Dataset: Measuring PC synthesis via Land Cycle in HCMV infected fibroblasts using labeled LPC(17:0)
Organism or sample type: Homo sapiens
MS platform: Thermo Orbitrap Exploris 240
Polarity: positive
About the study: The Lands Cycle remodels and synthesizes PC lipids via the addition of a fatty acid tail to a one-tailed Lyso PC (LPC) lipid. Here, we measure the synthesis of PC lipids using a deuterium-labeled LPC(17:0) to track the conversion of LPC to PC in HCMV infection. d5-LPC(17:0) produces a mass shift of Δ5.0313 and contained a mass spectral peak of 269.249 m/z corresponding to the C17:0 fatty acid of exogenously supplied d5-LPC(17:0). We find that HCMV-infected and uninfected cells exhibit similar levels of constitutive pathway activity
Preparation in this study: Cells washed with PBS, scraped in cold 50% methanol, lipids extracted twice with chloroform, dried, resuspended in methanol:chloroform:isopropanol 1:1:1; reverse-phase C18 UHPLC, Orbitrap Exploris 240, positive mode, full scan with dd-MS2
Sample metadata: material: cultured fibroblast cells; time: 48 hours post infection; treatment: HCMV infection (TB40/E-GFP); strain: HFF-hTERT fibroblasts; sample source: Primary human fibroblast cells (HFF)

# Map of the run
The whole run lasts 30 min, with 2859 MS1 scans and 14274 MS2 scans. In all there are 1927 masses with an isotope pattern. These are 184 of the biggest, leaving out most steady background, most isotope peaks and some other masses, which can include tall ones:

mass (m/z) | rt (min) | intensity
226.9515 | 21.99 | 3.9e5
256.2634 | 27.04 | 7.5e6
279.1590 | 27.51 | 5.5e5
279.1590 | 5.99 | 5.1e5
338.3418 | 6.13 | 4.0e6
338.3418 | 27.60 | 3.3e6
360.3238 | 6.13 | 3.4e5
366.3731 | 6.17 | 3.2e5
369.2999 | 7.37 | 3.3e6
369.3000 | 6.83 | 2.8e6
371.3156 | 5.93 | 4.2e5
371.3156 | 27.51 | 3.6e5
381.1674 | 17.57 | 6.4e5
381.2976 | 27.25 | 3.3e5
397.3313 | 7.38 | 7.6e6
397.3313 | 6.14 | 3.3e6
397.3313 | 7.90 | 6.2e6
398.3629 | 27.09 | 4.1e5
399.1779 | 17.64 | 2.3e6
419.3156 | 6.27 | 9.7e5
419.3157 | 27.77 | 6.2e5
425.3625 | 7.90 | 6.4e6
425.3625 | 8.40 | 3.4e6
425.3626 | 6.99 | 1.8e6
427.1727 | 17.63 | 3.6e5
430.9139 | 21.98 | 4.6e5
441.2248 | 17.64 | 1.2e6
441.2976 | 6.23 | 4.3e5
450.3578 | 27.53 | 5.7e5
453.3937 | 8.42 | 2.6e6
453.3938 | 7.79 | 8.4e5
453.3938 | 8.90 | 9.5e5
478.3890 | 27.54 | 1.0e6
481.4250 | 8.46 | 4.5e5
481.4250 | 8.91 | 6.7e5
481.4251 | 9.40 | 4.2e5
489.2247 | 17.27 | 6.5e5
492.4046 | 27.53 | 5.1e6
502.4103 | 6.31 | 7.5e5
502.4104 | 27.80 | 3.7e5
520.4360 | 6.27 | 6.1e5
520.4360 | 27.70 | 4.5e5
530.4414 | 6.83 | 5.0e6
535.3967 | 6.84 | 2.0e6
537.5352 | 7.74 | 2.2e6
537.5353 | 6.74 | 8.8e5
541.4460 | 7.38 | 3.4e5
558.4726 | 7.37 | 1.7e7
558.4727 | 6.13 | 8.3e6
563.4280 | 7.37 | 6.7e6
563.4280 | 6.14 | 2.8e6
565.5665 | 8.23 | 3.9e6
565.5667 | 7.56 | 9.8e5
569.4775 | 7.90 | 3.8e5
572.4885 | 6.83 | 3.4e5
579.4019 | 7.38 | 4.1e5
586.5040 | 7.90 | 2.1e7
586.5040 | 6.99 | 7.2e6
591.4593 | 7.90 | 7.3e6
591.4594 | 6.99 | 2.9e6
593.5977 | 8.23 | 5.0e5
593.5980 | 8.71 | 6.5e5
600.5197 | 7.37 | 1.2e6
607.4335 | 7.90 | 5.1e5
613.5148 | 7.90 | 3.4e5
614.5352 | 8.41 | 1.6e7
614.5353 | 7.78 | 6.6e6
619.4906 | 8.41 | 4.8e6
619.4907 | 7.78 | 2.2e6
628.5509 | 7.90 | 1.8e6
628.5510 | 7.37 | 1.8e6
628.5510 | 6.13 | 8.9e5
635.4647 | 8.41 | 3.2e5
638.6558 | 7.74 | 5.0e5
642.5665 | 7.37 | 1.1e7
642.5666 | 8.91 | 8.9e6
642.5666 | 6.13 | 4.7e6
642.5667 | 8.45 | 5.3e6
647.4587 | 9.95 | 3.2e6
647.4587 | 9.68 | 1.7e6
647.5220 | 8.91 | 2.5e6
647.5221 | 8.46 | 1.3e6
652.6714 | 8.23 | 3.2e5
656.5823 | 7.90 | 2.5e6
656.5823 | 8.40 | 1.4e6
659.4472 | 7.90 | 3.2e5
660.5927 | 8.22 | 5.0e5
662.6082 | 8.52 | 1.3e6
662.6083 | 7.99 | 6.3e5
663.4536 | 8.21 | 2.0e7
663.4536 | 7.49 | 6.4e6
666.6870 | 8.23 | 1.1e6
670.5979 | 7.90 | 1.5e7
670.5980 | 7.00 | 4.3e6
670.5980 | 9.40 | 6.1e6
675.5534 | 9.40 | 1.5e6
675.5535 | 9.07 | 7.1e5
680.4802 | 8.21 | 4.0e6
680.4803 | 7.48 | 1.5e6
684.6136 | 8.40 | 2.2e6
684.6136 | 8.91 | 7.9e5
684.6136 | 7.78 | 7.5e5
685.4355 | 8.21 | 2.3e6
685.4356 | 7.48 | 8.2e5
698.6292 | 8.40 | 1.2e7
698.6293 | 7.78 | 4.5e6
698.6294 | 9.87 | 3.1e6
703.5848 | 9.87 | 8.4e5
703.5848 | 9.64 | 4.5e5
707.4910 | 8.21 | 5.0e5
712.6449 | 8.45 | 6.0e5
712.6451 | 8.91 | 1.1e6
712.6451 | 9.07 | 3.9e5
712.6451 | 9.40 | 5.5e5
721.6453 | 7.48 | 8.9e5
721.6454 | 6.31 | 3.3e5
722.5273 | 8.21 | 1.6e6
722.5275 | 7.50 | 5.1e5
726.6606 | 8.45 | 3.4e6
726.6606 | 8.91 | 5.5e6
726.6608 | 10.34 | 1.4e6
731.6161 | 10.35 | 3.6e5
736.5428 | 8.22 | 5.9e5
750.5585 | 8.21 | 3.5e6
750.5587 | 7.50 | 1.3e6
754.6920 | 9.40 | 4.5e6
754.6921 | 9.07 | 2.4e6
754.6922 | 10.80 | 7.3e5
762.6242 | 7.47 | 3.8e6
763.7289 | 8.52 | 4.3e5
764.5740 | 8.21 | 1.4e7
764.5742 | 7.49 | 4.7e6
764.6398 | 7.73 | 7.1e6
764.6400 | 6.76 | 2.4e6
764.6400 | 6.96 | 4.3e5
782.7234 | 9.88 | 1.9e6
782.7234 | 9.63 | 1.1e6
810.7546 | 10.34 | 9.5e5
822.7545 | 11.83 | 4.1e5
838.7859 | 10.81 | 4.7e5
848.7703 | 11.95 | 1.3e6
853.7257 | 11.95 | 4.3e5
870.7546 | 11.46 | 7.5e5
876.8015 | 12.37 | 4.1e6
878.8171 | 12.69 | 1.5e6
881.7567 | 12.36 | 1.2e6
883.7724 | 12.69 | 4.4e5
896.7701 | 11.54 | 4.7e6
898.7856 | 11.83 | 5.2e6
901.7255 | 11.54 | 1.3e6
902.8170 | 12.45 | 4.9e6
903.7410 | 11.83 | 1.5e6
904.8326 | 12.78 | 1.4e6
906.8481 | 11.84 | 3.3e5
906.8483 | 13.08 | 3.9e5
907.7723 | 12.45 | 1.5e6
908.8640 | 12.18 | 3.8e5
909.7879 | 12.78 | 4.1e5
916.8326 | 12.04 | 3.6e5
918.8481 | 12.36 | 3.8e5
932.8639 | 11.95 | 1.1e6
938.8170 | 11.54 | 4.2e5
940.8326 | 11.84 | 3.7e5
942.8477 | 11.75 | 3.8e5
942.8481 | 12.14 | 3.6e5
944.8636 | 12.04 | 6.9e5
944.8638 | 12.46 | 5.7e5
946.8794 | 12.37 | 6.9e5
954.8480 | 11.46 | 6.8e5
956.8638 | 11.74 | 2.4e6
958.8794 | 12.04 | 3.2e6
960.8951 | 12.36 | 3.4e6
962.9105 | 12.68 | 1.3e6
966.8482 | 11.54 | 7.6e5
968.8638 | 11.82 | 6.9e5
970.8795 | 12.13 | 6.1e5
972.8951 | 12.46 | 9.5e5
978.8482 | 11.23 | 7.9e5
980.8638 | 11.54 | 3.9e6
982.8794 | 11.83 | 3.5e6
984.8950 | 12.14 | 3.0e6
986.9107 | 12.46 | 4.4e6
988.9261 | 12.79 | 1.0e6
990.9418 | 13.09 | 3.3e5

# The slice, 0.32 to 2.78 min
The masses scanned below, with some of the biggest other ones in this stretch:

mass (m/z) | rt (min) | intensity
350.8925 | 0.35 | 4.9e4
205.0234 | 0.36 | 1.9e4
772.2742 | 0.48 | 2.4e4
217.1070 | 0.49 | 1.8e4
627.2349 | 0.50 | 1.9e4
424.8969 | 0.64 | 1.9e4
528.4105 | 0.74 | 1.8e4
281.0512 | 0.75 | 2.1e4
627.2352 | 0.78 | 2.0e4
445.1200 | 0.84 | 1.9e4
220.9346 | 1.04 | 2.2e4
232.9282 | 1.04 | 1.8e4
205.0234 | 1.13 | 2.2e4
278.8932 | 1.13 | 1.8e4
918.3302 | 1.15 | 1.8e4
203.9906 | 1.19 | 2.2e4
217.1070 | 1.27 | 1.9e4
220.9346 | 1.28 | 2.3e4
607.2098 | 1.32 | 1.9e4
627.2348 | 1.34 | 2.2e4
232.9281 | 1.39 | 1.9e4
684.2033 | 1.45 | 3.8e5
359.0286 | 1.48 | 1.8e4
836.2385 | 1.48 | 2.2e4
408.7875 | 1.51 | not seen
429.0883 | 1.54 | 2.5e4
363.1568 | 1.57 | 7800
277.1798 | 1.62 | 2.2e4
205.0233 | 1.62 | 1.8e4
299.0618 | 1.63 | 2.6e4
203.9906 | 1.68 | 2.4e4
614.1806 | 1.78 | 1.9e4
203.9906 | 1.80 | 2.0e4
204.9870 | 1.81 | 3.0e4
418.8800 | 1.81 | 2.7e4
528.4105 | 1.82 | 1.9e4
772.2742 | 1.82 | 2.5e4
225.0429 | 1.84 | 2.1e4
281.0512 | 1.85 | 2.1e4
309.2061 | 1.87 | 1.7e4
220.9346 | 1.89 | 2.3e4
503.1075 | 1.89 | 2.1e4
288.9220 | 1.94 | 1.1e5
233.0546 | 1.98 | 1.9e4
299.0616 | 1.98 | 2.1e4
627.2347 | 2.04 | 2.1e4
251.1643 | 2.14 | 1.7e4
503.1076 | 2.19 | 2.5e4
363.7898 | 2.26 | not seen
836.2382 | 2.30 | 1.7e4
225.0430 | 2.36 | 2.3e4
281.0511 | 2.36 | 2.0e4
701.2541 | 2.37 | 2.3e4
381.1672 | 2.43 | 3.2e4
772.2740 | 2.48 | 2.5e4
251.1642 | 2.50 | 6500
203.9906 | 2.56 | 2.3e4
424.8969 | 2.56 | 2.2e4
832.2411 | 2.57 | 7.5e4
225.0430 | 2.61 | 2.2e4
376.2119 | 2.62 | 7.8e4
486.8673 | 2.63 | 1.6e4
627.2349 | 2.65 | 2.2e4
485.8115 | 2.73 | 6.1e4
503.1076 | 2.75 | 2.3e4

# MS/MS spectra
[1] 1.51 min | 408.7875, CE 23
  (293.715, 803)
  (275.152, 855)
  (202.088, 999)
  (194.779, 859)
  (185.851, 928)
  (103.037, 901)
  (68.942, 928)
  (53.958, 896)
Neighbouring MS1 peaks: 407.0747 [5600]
Likely inorganic or metal-containing ion.

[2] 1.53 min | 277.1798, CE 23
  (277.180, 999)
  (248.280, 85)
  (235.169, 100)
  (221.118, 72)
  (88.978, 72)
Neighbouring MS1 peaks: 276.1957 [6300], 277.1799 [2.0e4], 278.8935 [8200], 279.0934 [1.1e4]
Composition C17H25O3+; not identified further.

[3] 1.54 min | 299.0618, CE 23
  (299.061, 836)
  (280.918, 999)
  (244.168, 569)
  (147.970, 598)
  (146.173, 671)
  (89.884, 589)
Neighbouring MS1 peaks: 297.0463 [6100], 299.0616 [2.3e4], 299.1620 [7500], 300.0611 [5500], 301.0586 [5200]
Likely inorganic or metal-containing ion.

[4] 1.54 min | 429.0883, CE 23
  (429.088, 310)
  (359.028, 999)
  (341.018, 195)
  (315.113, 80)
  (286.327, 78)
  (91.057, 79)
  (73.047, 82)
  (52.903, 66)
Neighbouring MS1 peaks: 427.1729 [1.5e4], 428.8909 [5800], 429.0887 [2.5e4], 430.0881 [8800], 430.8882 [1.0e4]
Likely siloxane background ion.

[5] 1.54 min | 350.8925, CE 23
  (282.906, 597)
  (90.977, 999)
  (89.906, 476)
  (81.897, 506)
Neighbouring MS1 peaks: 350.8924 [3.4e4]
Likely inorganic or metal-containing ion.

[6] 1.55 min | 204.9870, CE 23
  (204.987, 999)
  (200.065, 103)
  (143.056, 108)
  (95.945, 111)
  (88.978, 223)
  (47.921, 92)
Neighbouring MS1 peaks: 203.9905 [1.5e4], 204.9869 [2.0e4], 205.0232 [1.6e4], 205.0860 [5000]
Likely inorganic or metal-containing ion. The spectrum may be mixed.

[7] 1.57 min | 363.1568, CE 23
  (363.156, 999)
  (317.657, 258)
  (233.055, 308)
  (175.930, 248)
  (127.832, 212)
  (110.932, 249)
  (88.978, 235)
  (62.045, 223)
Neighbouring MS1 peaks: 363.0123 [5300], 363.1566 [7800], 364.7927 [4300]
Tentative composition C21H24NaO4+. This ion alone may not settle the call. Some main peaks are unassigned, so the spectrum may be mixed.

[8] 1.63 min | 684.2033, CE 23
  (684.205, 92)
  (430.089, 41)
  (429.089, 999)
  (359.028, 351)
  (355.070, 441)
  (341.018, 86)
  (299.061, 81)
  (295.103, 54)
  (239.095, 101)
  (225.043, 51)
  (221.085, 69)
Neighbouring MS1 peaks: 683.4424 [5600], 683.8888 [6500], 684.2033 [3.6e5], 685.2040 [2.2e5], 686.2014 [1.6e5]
Likely siloxane background ion.

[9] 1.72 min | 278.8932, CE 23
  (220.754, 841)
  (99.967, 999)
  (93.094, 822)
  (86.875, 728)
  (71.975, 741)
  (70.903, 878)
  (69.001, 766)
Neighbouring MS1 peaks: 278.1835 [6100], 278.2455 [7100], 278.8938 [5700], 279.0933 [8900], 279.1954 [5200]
Likely inorganic or metal-containing ion. The spectrum may be mixed.

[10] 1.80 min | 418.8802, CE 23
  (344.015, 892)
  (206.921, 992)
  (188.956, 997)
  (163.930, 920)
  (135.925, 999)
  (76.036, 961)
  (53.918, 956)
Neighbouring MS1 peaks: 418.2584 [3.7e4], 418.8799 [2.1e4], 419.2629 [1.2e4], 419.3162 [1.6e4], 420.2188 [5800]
Likely inorganic or metal-containing ion. The spectrum may be mixed.

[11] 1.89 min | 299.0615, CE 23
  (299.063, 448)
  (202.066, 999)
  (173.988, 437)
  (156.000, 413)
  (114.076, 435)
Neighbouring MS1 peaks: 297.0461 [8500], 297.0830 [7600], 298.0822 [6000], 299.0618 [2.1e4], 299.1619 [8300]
Tentative composition C9H15O11+. May be an in-source fragment. Some main peaks are unassigned, so the spectrum may be mixed.

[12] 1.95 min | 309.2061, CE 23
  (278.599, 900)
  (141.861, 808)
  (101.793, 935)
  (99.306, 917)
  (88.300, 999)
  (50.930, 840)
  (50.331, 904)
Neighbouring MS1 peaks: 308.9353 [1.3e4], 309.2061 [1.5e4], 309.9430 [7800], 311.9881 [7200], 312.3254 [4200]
Tentative composition C18H29O4+. This ion alone may not settle the call. Some main peaks are unassigned, so the spectrum may be mixed.

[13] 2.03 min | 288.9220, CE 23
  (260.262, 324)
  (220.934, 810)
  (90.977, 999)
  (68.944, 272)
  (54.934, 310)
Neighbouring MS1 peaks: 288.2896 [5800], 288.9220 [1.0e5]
Likely inorganic or metal-containing ion.

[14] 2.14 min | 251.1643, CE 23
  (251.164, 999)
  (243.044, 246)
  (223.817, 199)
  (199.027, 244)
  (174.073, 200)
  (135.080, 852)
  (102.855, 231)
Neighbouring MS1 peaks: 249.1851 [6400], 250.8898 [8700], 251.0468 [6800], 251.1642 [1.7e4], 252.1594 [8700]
Composition C15H23O3+; not identified further. This scan alone may not settle the call.

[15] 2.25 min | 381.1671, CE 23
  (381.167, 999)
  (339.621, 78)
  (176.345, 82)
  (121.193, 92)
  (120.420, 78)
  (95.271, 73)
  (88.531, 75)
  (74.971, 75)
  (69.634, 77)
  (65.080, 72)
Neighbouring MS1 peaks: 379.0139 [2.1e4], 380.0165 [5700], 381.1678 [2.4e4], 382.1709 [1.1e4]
Tentative composition C21H26NaO5+. This ion alone may not settle the call.

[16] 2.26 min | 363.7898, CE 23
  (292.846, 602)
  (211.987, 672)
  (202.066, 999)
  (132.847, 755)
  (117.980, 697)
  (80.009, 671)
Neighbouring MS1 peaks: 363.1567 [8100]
Likely inorganic or metal-containing ion.

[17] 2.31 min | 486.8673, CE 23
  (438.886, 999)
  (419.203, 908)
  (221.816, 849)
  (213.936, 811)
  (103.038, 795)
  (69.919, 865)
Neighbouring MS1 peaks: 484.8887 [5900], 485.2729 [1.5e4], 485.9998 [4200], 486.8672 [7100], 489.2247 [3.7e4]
Likely inorganic or metal-containing ion.

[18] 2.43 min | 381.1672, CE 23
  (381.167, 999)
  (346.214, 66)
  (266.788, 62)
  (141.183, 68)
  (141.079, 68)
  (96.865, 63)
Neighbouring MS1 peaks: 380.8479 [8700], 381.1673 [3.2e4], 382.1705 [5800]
Tentative composition C21H26NaO5+. This ion alone may not settle the call.

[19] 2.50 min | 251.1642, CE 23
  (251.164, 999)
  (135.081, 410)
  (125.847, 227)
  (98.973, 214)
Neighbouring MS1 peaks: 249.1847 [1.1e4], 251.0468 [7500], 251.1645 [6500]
Tentative composition C15H23O3+. The spectrum may be mixed.

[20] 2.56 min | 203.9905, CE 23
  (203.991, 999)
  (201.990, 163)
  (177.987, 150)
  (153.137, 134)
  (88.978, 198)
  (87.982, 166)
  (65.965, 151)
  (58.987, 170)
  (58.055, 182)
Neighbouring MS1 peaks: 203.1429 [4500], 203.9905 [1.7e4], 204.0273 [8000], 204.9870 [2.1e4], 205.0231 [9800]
Likely inorganic or metal-containing ion.

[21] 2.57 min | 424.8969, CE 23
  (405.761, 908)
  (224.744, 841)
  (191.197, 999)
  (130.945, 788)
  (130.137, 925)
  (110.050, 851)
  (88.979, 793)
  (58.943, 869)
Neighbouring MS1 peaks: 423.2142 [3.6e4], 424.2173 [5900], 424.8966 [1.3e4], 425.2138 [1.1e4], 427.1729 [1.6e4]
Likely inorganic or metal-containing ion. The spectrum may be mixed.

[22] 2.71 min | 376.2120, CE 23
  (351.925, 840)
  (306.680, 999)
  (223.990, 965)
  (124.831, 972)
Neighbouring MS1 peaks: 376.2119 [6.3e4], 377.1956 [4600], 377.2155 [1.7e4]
Tentative composition C21H30NO5+. This ion alone may not settle the call. Some main peaks are unassigned, so the spectrum may be mixed.

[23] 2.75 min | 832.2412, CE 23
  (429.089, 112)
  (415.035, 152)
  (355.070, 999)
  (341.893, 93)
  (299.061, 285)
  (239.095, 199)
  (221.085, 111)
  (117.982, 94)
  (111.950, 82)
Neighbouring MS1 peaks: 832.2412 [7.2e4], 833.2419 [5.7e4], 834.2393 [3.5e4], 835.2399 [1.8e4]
Likely siloxane background ion.

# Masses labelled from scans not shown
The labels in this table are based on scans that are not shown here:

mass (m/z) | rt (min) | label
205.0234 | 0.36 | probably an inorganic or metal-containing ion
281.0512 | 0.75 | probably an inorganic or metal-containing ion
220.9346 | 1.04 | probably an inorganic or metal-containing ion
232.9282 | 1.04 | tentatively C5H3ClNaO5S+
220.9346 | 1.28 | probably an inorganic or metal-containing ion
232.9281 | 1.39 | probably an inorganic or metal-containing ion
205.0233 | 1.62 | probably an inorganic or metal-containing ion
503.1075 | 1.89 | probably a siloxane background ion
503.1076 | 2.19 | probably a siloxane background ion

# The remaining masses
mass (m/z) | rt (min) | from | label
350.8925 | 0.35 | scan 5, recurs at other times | probably an inorganic or metal-containing ion (perhaps background, or a peak's tail)
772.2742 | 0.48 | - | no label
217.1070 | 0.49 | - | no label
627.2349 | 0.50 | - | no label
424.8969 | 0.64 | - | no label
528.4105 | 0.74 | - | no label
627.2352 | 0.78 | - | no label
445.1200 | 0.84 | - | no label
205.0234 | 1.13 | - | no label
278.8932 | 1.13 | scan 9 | probably an inorganic or metal-containing ion
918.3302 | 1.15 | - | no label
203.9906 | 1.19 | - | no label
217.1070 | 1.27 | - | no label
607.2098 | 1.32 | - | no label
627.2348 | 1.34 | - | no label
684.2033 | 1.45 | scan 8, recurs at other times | probably a siloxane background ion (perhaps background, or a peak's tail)
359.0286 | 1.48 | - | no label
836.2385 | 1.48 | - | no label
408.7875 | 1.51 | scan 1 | probably an inorganic or metal-containing ion (not in the survey scan, so doubtful)
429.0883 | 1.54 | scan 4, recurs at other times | probably a siloxane background ion (perhaps background, or a peak's tail)
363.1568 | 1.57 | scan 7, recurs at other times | tentatively C21H24NaO4+ (the spectrum may be mixed) (perhaps background, or a peak's tail)
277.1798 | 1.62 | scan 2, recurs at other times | C17H25O3+ (perhaps background, or a peak's tail)
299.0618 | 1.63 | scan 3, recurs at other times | probably an inorganic or metal-containing ion (perhaps background, or a peak's tail)
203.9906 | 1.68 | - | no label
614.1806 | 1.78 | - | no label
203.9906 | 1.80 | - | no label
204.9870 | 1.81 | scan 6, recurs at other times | probably an inorganic or metal-containing ion (perhaps background, or a peak's tail)
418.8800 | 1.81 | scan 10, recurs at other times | probably an inorganic or metal-containing ion (perhaps background, or a peak's tail)
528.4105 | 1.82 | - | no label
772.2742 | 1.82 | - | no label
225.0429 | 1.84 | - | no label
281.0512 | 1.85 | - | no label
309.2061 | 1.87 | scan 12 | tentatively C18H29O4+ (the spectrum may be mixed)
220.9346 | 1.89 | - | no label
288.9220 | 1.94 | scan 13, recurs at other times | probably an inorganic or metal-containing ion (perhaps background, or a peak's tail)
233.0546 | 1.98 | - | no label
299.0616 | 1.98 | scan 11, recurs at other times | tentatively C9H15O11+ (the spectrum may be mixed) (perhaps background, or a peak's tail)
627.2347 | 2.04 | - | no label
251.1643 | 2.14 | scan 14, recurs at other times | probably C15H23O3+ (perhaps background, or a peak's tail)
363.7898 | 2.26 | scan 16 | probably an inorganic or metal-containing ion (not in the survey scan, so doubtful)
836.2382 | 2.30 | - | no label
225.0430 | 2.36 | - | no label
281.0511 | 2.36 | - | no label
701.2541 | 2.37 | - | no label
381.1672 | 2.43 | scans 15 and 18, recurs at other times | tentatively C21H26NaO5+ (perhaps background, or a peak's tail)
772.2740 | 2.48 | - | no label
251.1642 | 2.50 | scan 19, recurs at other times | tentatively C15H23O3+ (the spectrum may be mixed) (perhaps background, or a peak's tail)
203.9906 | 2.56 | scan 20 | probably an inorganic or metal-containing ion
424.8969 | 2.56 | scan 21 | probably an inorganic or metal-containing ion
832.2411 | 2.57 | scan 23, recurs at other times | probably a siloxane background ion (perhaps background, or a peak's tail)
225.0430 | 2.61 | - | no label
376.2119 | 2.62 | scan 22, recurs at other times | tentatively C21H30NO5+ (the spectrum may be mixed) (perhaps background, or a peak's tail)
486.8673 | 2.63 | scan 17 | probably an inorganic or metal-containing ion
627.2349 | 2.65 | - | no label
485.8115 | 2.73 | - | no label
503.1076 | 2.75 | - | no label